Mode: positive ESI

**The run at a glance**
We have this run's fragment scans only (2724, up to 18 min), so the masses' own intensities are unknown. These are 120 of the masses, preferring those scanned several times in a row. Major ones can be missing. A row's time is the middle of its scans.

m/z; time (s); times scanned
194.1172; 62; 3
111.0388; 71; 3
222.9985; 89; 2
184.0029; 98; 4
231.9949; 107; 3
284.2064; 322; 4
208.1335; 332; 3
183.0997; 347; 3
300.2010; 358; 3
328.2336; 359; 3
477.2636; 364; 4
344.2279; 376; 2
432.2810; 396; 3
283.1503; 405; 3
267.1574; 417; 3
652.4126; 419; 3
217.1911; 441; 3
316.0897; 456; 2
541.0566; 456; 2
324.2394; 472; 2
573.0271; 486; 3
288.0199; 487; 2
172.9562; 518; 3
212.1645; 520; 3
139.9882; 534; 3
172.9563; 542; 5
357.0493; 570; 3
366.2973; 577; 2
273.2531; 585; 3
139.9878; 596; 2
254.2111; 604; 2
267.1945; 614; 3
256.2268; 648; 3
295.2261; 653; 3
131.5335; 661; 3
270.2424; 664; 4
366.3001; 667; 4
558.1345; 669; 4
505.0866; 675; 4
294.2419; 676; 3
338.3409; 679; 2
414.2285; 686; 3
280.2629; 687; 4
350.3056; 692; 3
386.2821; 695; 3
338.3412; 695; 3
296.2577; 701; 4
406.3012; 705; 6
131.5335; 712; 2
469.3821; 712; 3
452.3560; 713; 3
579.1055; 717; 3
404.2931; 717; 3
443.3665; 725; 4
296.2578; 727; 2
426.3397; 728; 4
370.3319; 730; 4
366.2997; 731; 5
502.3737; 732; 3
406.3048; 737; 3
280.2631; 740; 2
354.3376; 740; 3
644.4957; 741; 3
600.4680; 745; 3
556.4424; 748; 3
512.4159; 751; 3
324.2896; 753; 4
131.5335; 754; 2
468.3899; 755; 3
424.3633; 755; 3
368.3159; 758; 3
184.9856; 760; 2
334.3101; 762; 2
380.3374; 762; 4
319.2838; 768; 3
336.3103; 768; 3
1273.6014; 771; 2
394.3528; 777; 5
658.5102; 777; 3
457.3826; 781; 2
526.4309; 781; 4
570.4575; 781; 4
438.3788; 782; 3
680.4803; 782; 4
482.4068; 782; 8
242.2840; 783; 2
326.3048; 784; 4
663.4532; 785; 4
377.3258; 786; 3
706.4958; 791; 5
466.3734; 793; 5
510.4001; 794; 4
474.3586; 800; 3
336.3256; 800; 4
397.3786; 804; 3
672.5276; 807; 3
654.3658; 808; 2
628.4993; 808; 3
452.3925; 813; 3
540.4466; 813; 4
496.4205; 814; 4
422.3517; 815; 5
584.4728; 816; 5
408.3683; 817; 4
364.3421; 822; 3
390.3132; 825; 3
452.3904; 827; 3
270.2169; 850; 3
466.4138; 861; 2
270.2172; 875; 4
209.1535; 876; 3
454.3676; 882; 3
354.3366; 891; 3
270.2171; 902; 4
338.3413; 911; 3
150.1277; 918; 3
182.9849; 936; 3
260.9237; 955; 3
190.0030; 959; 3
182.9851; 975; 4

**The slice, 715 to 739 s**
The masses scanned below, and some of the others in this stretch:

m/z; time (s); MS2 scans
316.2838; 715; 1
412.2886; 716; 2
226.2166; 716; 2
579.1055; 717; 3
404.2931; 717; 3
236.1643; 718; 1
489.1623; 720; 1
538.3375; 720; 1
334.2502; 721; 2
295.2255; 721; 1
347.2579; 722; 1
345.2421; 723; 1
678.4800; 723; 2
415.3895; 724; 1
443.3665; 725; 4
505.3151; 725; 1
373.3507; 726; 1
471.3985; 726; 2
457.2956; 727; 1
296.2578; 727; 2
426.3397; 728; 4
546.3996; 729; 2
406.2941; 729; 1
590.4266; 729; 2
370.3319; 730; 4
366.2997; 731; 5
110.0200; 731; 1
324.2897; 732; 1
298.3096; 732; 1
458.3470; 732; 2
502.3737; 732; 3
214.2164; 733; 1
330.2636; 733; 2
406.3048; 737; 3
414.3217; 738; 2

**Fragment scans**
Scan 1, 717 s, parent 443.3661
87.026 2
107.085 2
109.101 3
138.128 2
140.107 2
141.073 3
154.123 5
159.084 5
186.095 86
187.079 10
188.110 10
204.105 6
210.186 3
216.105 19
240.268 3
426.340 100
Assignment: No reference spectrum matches. Candidate ion formulas, none certain: C25H51N2O2S+ 0.62. The first would be C25H50N2O2S as [M+H]+. Assuming C25H51N2O2S+: fragments: 426.340 C25H48NO2S+, 216.105 C10H18NO2S+, 204.105 C9H18NO2S+, 188.110 C9H18NOS+, 187.079 C9H15O2S+, 186.095 C9H16NOS+, 159.084 C8H15OS+, 154.123 C9H16NO+. Losses from the precursor: NH3 to 426.340.

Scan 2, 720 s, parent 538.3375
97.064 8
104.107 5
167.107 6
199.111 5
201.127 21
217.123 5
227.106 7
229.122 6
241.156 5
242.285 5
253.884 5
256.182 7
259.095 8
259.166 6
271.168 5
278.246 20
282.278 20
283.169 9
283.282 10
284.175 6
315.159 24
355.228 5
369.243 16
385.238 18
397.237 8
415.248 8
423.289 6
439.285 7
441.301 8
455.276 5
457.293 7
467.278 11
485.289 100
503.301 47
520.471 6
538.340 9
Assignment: C29H48NO8+; most likely C29H44O8 as [M+NH4]+. No structure assigned.
Ranked candidates for C29H44O8 [M+NH4]+: Cyasterone, CC1OC(=O)C(C)C1CC(O)C(C)(O)C1CCC2(O)C3=CC(=O)C4CC(O)C(O)CC4(C)C3CCC12C: 35%; something else: 65%
Assigned peaks: 97.064 C6H9O+; 167.107 C10H15O2+; 199.111 C14H15O+; 201.127 C14H17O+; 217.123 C14H17O2+; 227.106 C15H15O2+; 229.122 C15H17O2+; 242.285 C16H36N+; 271.168 C18H23O2+; 282.278 C18H36NO+; 283.169 C19H23O2+; 423.289 C28H39O3+; 439.285 C28H39O4+; 441.301 C28H41O4+; 457.293 C28H41O5+; 467.278 C29H39O5+; 485.289 C29H41O6+ (2 H2O + NH3 lost); 503.301 C29H43O7+ (H2O + NH3 lost); 538.340 C29H48NO8+ precursor

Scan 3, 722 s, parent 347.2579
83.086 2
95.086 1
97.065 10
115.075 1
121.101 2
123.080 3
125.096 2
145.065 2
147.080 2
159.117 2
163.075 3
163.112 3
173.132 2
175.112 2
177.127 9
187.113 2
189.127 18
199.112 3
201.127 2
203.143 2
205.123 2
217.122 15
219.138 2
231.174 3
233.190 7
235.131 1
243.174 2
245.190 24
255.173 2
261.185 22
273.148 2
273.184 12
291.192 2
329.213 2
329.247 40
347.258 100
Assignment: Composition C22H35O3+; not identified further.
Assigned peaks: 83.086 C6H11+; 97.065 C6H9O+; 121.101 C9H13+; 123.080 C8H11O+; 147.080 C10H11O+; 159.117 C12H15+; 163.075 C10H11O2+; 163.112 C11H15O+; 173.132 C13H17+; 175.112 C12H15O+; 177.127 C12H17O+; 187.113 C13H15O+; 189.127 C13H17O+; 201.127 C14H17O+; 217.122 C14H17O2+; 219.138 C14H19O2+; 231.174 C16H23O+; 233.190 C16H25O+; 243.174 C17H23O+; 245.190 C17H25O+; 261.185 C17H25O2+ (C5H10O lost); 273.184 C18H25O2+ (C4H10O lost); 329.247 C22H33O2+ (H2O lost); 347.258 C22H35O3+ precursor

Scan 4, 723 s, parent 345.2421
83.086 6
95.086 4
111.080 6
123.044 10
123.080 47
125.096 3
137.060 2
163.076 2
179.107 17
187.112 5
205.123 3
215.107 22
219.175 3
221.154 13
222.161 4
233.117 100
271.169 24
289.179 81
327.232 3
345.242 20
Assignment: Composition C22H33O3+; not identified further.
Assigned peaks: 83.086 C6H11+; 95.086 C7H11+; 111.080 C7H11O+; 123.044 C7H7O2+; 123.080 C8H11O+; 179.107 C11H15O2+; 187.112 C13H15O+; 215.107 C14H15O2+; 221.154 C14H21O2+; 233.117 C14H17O3+; 271.169 C18H23O2+ (C4H10O lost); 289.179 C18H25O3+ (C4H8 lost); 345.242 C22H33O3+ precursor

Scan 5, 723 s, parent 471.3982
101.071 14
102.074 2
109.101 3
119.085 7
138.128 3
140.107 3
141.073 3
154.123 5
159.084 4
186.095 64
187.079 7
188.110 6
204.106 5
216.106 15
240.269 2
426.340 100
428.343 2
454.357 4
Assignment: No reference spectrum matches. Candidate ion formulas, none certain: C27H55N2O2S+ 0.29. Losses from the precursor: C2H7N to 426.340. Fragments with one fitting formula: 119.085 C9H11+, 101.071 C4H9N2O+.

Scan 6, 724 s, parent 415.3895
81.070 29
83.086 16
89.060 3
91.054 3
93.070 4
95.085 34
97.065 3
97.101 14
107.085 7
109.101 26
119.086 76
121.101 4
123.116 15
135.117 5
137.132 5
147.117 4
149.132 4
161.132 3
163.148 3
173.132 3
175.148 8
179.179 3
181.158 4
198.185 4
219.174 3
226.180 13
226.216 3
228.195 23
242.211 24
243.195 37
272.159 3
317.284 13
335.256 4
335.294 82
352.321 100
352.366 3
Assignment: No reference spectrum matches. Candidate ion formulas, none certain: C24H51N2O3+ 0.40. Fragments with one fitting formula: 123.116 C9H15+, 119.086 C9H11+, 109.101 C8H13+, 107.085 C8H11+, 97.101 C7H13+, 95.085 C7H11+, 83.086 C6H11+, 81.070 C6H9+.

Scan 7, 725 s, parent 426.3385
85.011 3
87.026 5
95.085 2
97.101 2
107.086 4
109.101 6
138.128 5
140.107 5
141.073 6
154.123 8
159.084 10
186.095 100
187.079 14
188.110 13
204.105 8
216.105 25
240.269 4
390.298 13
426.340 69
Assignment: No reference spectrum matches. Candidate ion formulas, none certain: C25H48NO2S+ 0.82. The first would be C25H47NO2S as [M+H]+. Assuming C25H48NO2S+: assigned ions: 240.269 C16H34N+, 216.105 C10H18NO2S+, 204.105 C9H18NO2S+, 188.110 C9H18NOS+, 187.079 C9H15O2S+, 186.095 C9H16NOS+, 159.084 C8H15OS+, 154.123 C9H16NO+, 141.073 C8H13S+, 140.107 C8H14NO+, 138.128 C9H16N+, 109.101 C8H13+, 87.026 C4H7S+.

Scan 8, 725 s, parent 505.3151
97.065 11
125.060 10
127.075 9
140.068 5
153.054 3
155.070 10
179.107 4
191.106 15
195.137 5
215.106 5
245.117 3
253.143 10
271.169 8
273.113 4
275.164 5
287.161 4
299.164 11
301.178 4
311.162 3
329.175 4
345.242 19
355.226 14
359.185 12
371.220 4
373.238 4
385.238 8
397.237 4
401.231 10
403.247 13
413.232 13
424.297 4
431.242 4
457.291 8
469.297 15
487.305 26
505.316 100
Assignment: Tentative composition C29H45O7+.
Assigned peaks: 97.065 C6H9O+; 125.060 C7H9O2+; 127.075 C7H11O2+; 153.054 C8H9O3+; 155.070 C8H11O3+; 179.107 C11H15O2+; 191.106 C12H15O2+; 195.137 C12H19O2+; 215.106 C14H15O2+; 245.117 C15H17O3+; 253.143 C14H21O4+; 271.169 C18H23O2+; 273.113 C16H17O4+; 275.164 C17H23O3+; 299.164 C19H23O3+; 329.175 C20H25O4+; 345.242 C22H33O3+; 355.226 C23H31O3+; 359.185 C21H27O5+; 371.220 C23H31O4+; 373.238 C23H33O4+; 385.238 C24H33O4+; 401.231 C24H33O5+; 403.247 C24H35O5+; 424.297 C28H40O3+•; 431.242 C25H35O6+ (C4H10O lost); 469.297 C29H41O5+ (2 H2O lost); 487.305 C29H43O6+ (H2O lost); 505.316 C29H45O7+ precursor

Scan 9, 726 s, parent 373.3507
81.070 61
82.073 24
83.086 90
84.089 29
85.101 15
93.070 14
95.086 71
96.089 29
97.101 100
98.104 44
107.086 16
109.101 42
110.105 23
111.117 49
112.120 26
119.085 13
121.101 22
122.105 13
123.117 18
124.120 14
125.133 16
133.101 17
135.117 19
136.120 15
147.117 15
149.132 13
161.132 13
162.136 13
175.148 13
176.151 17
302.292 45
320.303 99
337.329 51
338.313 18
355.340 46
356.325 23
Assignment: Tentative composition C22H46NO3+. The selected precursor is its M+1 isotope peak.

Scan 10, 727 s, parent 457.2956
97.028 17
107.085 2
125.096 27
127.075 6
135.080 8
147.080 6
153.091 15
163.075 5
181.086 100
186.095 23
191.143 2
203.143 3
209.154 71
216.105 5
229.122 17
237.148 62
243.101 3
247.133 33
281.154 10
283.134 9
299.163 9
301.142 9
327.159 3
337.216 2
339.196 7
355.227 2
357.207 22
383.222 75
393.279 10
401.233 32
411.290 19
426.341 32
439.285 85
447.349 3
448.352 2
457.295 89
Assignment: Composition C28H41O5+; not identified further.
Assigned peaks: 97.028 C5H5O2+; 125.096 C8H13O+; 127.075 C7H11O2+; 135.080 C9H11O+; 147.080 C10H11O+; 153.091 C9H13O2+; 163.075 C10H11O2+; 181.086 C10H13O3+; 209.154 C13H21O2+; 229.122 C15H17O2+; 237.148 C14H21O3+; 247.133 C15H19O3+; 281.154 C19H21O2+; 283.134 C18H19O3+; 299.163 C19H23O3+; 339.196 C22H27O3+; 357.207 C22H29O4+; 383.222 C24H31O4+ (C4H10O lost); 393.279 C27H37O2+ (CH2O2 + H2O lost); 401.233 C24H33O5+ (C4H8 lost); 411.290 C27H39O3+ (CH2O2 lost); 439.285 C28H39O4+ (H2O lost); 457.295 C28H41O5+ precursor

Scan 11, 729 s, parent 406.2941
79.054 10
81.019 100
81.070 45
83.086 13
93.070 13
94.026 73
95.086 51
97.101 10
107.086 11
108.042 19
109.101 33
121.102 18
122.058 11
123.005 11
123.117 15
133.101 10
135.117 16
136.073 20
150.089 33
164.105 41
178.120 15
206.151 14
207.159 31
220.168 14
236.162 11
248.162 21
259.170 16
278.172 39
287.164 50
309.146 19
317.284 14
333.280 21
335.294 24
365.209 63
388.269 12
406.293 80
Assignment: C22H41NNaO4+; most likely C22H41NO4 as [M+Na]+. No structure assigned. A better scan would help confirm this.
Assigned peaks: 79.054 C6H7+; 81.070 C6H9+; 83.086 C6H11+; 93.070 C7H9+; 94.026 C3H5NNaO+; 95.086 C7H11+; 97.101 C7H13+; 107.086 C8H11+; 108.042 C4H7NNaO+; 109.101 C8H13+; 121.102 C9H13+; 122.058 C5H9NNaO+; 123.005 C4H4NaO3+; 123.117 C9H15+; 133.101 C10H13+; 135.117 C10H15+; 136.073 C6H11NNaO+; 150.089 C7H13NNaO+; 164.105 C8H15NNaO+; 178.120 C9H17NNaO+; 206.151 C11H21NNaO+; 207.159 C10H23O4+; 220.168 C12H23NNaO+; 236.162 C12H23NNaO2+; 248.162 C13H23NNaO2+; 278.172 C14H25NNaO3+; 317.284 C22H37O+; 333.280 C22H37O2+; 335.294 C22H39O2+ (H2NNaO2 lost); 406.293 C22H41NNaO4+ precursor

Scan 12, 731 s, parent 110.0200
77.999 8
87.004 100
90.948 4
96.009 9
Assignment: Reads as inorganic or metal-containing ion.

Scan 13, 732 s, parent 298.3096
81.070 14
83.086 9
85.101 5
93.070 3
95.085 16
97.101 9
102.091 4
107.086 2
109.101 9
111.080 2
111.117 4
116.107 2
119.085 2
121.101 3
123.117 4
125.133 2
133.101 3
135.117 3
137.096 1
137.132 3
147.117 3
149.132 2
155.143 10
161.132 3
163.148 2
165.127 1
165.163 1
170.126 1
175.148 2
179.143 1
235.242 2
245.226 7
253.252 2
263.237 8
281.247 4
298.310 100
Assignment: Composition C19H40NO+; not identified further.
Assigned peaks: 81.070 C6H9+; 83.086 C6H11+; 85.101 C6H13+; 93.070 C7H9+; 95.085 C7H11+; 97.101 C7H13+; 102.091 C5H12NO+; 107.086 C8H11+; 109.101 C8H13+; 111.080 C7H11O+; 111.117 C8H15+; 116.107 C6H14NO+; 121.101 C9H13+; 123.117 C9H15+; 125.133 C9H17+; 135.117 C10H15+; 137.132 C10H17+; 149.132 C11H17+; 155.143 C10H19O+; 163.148 C12H19+; 235.242 C17H31+; 253.252 C17H33O+ (C2H7N lost); 298.310 C19H40NO+ precursor

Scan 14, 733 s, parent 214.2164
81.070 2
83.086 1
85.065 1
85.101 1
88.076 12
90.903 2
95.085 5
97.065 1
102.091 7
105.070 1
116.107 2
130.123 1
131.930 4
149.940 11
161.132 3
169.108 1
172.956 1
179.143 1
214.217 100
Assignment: C13H28NO+; most likely C13H27NO as [M+H]+. No structure assigned.
Ranked candidates for C13H27NO [M+H]+: N-methyldodecanamide, CCCCCCCCCCCC(=O)NC: 16%; Tridecanamide, CCCCCCCCCCCCC(N)=O: 11%; N-ethylundecanamide, CCCCCCCCCCC(=O)NCC: 4%; something else: 69%
Assigned peaks: 81.070 C6H9+; 83.086 C6H11+; 85.065 C5H9O+; 85.101 C6H13+; 88.076 C4H10NO+; 95.085 C7H11+; 97.065 C6H9O+; 102.091 C5H12NO+; 116.107 C6H14NO+ (C7H14 lost); 130.123 C7H16NO+ (C6H12 lost); 214.217 C13H28NO+ precursor

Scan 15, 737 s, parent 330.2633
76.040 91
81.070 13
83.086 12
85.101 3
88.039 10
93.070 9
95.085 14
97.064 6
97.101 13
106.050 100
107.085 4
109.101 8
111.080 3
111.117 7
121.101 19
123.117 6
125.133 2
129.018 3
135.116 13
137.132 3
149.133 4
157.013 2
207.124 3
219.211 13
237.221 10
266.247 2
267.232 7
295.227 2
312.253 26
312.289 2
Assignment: [M+H]+ of C18H35NO4; a weak lead is 3-hydroxyhexadecanoyl glycine, CCCCCCCCCCCCCC(O)CC(=O)NCC(=O)O or something close to it. Likely class: Carboxylic acids and derivatives.
Assigned peaks: 76.040 C2H6NO2+; 81.070 C6H9+; 83.086 C6H11+; 88.039 C3H6NO2+; 93.070 C7H9+; 95.085 C7H11+; 97.064 C6H9O+; 97.101 C7H13+; 106.050 C3H8NO3+; 109.101 C8H13+; 111.117 C8H15+; 121.101 C9H13+; 123.117 C9H15+; 135.116 C10H15+; 219.211 C16H27+; 237.221 C16H29O+ (C2H7NO3 lost); 267.232 C17H31O2+ (CH5NO2 lost); 312.253 C18H34NO3+ (H2O lost)

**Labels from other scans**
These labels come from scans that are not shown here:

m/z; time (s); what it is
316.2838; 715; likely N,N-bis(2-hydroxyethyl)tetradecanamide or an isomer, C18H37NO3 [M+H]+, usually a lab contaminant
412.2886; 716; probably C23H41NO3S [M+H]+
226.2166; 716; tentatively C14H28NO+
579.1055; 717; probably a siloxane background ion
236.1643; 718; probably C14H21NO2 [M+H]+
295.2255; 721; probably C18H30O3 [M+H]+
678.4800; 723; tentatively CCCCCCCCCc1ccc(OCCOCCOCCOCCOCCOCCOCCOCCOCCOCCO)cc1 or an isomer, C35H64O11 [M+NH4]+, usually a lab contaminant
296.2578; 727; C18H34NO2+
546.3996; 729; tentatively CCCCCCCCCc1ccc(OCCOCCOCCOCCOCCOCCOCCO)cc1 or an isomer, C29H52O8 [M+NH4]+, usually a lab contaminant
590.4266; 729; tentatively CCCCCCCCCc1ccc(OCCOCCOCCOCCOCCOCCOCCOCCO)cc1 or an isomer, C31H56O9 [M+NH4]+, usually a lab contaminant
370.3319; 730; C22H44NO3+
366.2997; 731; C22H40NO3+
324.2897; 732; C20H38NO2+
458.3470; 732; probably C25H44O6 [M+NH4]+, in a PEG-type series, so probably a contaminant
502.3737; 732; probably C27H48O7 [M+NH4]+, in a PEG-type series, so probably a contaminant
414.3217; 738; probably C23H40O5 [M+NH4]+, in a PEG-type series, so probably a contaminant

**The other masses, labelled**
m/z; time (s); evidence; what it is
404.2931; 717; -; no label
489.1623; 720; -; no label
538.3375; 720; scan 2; probably C29H44O8 [M+NH4]+
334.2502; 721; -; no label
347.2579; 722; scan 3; C22H35O3+
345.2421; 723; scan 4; C22H33O3+
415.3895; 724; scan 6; no label
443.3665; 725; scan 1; no label
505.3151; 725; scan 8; tentatively C29H45O7+
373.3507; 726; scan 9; perhaps an isotope peak of C22H46NO3+
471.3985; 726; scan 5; no label
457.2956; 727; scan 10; C28H41O5+
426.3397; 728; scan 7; no label
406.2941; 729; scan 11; probably C22H41NO4 [M+Na]+
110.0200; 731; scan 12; probably an inorganic or metal-containing ion
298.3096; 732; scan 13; C19H40NO+
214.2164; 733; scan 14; probably C13H27NO [M+H]+
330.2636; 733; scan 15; tentatively 3-hydroxyhexadecanoyl glycine or an isomer, C18H35NO4 [M+H]+
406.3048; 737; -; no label